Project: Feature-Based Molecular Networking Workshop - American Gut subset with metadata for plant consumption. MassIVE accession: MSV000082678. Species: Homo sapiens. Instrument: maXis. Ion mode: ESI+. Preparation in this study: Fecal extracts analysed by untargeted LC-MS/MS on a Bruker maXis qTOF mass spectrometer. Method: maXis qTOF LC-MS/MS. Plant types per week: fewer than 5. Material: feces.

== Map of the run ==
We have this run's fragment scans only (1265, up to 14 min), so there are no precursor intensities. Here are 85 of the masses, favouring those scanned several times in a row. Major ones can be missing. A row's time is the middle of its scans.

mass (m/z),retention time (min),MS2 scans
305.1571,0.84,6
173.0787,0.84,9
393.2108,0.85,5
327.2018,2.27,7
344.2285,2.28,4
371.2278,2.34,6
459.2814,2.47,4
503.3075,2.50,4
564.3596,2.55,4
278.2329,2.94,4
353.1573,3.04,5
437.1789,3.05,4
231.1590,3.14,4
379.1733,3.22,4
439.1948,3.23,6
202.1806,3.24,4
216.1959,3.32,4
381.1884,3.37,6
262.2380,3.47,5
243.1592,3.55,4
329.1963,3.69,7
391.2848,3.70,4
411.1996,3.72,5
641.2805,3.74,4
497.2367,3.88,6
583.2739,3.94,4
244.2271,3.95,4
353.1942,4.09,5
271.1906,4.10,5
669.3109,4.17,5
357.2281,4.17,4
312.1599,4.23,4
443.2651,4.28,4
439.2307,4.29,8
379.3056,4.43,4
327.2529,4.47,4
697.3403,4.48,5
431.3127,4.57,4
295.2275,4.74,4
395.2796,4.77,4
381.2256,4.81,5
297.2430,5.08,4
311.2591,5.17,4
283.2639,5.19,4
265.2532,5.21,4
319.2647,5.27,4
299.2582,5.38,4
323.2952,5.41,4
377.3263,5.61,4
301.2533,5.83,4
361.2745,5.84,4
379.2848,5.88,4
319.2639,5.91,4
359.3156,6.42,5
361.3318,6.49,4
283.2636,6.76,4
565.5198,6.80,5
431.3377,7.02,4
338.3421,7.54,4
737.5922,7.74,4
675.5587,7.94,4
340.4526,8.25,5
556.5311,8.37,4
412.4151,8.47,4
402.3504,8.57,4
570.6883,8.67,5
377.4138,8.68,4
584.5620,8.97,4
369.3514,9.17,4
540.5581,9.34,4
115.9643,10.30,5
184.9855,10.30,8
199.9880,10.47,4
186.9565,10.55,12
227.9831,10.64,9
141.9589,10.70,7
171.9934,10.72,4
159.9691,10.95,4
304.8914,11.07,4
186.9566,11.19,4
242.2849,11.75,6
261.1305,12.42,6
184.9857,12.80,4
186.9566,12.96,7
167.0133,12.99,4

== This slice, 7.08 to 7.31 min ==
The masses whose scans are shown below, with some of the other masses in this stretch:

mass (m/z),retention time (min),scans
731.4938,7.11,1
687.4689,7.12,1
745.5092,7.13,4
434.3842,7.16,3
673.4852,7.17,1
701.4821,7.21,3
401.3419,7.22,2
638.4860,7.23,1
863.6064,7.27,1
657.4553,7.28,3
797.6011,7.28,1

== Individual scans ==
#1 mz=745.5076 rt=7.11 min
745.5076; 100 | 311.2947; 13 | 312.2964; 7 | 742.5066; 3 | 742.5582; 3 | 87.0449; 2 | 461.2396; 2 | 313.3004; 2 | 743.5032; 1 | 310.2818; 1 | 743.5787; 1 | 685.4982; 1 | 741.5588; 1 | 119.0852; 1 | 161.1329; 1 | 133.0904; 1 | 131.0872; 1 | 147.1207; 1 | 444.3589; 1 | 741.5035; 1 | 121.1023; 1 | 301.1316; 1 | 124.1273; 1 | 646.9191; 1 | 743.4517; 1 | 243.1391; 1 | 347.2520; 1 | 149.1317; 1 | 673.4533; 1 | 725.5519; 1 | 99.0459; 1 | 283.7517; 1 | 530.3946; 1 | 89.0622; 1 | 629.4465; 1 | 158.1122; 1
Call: [M+Na]+ of C38H74O12; a weak lead is CCCCCCCCCCCCCCCCCC(=O)OCCOCCOCCOCCOCCOCCOCCOCCOCCOC(C)=O or something close to it. Confidence 0.58.
Annotated peaks:
- 87.0449 C4H7O2+
- 119.0852 C9H11+
- 121.1023 C9H13+
- 149.1317 C11H17+
- 161.1329 C12H17+
- 243.1391 C16H19O2+
- 311.2947 C20H39O2+
- 461.2396 C20H38NaO10+
- 629.4465 C31H65O12+
- 745.5076 precursor

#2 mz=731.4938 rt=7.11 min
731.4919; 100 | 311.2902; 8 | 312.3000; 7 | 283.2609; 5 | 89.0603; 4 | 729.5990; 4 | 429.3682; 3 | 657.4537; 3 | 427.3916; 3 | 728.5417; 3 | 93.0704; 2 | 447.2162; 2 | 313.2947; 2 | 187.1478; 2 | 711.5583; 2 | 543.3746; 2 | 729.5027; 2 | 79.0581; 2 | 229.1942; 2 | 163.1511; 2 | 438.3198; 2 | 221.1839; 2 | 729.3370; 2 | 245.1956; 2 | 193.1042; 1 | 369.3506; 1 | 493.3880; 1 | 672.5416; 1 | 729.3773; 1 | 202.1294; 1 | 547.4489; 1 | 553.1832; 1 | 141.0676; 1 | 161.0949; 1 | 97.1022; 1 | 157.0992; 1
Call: By mass alone: 97.1022 C7H13+, 93.0704 C7H9+, 89.0603 C4H9O2+.

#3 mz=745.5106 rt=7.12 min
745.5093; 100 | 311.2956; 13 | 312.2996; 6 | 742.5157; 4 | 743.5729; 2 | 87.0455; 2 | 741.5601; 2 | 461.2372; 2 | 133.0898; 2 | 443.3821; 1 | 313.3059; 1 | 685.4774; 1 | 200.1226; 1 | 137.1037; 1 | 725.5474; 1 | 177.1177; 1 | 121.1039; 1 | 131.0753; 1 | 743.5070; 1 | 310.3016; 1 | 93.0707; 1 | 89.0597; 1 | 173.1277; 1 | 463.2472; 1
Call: Likely CCCCCCCCCCCCCCCCCC(=O)OCCOCCOCCOCCOCCOCCOCCOCCOCCOC(C)=O or a close isomer (C38H74O12, [M+Na]+). Confidence 0.71.
Annotated peaks:
- 87.0455 C4H7O2+
- 89.0597 C4H9O2+
- 93.0707 C7H9+
- 311.2956 C20H39O2+
- 461.2372 C20H38NaO10+
- 745.5093 precursor

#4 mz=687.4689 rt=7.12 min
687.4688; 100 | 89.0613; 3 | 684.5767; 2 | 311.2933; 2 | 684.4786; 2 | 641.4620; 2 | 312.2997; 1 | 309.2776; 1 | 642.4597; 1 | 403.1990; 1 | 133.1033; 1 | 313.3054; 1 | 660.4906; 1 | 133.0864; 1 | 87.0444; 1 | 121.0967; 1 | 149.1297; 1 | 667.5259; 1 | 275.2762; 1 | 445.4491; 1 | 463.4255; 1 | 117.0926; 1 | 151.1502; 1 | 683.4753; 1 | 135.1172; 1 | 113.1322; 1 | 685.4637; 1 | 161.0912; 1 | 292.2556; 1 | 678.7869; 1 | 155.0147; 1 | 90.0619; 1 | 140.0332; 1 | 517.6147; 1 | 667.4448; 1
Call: Losses from the precursor: CH2O2 to 641.4620. By mass alone: 135.1172 C10H15+, 121.0967 C4H13N2O2+, 113.1322 C8H17+, 87.0444 C4H7O2+.

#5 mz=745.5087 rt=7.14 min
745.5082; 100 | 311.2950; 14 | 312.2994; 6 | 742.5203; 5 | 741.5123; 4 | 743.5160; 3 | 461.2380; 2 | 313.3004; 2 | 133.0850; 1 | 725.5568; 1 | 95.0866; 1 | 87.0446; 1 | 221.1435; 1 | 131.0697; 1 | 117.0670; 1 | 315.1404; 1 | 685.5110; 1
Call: Likely CCCCCCCCCCCCCCCCCC(=O)OCCOCCOCCOCCOCCOCCOCCOCCOCCOC(C)=O or a close isomer (C38H74O12, [M+Na]+).

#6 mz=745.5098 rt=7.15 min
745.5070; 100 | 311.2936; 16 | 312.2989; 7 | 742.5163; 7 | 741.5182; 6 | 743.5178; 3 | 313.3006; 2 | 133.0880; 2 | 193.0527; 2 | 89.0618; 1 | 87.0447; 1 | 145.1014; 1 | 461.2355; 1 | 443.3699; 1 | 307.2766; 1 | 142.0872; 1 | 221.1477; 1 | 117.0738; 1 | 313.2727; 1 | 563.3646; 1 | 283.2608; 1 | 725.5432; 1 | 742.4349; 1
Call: Likely CCCCCCCCCCCCCCCCCC(=O)OCCOCCOCCOCCOCCOCCOCCOCCOCCOC(C)=O or a close isomer (C38H74O12, [M+Na]+).

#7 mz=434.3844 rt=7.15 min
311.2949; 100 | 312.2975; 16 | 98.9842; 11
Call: Ion formula C24H52NO5+; adduct and structure open. Much of the strong signal is not assigned to this ion.

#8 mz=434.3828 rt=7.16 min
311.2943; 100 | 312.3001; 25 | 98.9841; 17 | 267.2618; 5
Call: Ion formula C24H52NO5+; adduct and structure open. Much of the strong signal is not assigned to this ion.

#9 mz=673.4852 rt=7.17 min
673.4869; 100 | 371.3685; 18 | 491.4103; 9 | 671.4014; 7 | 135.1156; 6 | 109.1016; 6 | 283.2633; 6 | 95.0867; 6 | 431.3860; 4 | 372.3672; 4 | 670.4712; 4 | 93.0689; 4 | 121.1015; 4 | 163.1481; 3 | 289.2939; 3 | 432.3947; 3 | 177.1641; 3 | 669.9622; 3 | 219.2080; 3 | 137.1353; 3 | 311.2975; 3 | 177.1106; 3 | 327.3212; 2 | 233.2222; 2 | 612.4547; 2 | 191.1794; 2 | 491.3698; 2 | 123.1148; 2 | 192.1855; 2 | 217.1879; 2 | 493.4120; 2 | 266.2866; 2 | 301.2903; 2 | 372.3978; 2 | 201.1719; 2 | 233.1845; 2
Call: By mass alone: 163.1481 C12H19+, 121.1015 C9H13+, 109.1016 C8H13+, 95.0867 C7H11+.

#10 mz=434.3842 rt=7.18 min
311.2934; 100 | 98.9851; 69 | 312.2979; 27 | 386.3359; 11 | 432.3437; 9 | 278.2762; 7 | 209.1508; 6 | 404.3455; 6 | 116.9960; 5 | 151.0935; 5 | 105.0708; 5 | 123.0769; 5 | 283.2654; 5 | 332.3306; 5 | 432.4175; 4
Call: Ion formula C24H52NO5+; adduct and structure open. Much of the strong signal is not assigned to this ion.

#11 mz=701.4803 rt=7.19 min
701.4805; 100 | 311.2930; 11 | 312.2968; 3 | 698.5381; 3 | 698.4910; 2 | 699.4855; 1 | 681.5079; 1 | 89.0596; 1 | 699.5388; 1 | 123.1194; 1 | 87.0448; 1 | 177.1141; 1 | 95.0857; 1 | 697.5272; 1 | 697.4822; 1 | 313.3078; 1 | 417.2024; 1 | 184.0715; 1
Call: Ion formula probably C36H70NaO11+. This scan alone may not settle the call.

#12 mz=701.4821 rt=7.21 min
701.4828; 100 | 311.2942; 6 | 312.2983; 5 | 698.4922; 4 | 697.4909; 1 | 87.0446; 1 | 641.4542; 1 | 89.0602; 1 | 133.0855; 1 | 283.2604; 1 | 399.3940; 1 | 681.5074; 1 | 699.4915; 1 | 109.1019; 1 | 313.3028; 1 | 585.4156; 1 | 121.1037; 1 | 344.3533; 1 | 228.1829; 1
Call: Likely CCCCCCCCCCCCCCCCCC(=O)OCCOCCOCCOCCOCCOCCOCCOCCOC(C)=O or a close isomer (C36H70O11, [M+Na]+).

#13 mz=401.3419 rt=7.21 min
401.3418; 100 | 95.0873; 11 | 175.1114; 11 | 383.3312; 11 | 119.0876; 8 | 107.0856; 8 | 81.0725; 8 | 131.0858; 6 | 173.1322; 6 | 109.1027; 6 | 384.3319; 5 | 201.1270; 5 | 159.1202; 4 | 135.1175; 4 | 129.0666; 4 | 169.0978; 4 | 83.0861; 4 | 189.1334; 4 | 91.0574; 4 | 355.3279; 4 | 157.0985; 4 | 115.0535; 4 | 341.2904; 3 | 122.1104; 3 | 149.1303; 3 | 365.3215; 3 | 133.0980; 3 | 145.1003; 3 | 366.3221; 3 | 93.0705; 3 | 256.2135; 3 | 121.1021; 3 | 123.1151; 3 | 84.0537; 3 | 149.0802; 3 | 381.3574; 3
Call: Ion formula C27H45O2+; adduct and structure open.

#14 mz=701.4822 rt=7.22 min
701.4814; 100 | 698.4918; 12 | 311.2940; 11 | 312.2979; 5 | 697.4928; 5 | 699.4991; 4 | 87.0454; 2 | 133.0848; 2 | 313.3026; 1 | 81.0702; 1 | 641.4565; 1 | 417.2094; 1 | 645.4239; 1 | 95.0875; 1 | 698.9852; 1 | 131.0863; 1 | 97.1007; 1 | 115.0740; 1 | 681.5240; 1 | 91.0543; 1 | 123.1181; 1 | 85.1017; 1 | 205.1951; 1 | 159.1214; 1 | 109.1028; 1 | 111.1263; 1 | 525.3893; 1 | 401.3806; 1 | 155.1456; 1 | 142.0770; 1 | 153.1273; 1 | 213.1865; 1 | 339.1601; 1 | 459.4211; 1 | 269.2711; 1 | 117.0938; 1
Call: Ion formula probably C36H70NaO11+.

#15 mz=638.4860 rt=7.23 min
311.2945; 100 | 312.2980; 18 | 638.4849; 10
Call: [M+NH4]+ of C33H64O10; a weak lead is CCCCCCCCCCCCCCCCCC(=O)OCCOCCOCCOCCOCCOCCOCCC(=O)O or something close to it. Confidence 0.66.
Annotated peaks:
- 311.2945 C20H39O2+
- 638.4849 precursor

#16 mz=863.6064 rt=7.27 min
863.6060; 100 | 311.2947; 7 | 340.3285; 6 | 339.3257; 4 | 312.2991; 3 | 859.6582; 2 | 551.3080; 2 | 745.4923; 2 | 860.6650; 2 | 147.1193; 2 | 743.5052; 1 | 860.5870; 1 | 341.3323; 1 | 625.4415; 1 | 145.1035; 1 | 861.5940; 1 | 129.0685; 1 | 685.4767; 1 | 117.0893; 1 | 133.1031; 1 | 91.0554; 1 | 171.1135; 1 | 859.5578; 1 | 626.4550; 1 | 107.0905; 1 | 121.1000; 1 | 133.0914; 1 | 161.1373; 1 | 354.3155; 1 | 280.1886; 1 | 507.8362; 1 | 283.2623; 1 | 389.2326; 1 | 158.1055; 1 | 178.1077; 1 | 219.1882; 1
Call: By mass alone: 91.0554 C7H7+.

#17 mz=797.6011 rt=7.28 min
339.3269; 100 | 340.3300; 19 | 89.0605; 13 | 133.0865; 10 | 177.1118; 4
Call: Ion formula probably C42H85O13+. Confidence 0.83.
Annotated peaks:
- 89.0605 C4H9O2+
- 133.0865 C6H13O3+
- 177.1118 C8H17O4+
- 339.3269 C22H43O2+

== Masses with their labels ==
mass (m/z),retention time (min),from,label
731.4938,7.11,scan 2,unknown
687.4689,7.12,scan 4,unknown
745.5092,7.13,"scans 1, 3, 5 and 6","likely CCCCCCCCCCCCCCCCCC(=O)OCCOCCOCCOCCOCCOCCOCCOCCOCCOC(C)=O or an isomer, C38H74O12 [M+Na]+, usually a lab contaminant"
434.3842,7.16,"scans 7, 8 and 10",probably C24H52NO5+ (the spectrum may be mixed)
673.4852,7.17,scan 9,unknown
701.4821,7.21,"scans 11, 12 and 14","likely CCCCCCCCCCCCCCCCCC(=O)OCCOCCOCCOCCOCCOCCOCCOCCOC(C)=O or an isomer, C36H70O11 [M+Na]+, usually a lab contaminant"
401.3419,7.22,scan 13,probably C27H45O2+
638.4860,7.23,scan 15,"tentatively CCCCCCCCCCCCCCCCCC(=O)OCCOCCOCCOCCOCCOCCOCCC(=O)O or an isomer, C33H64O10 [M+NH4]+, usually a lab contaminant"
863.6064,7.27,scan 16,unknown
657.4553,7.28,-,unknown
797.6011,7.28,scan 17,tentatively C42H85O13+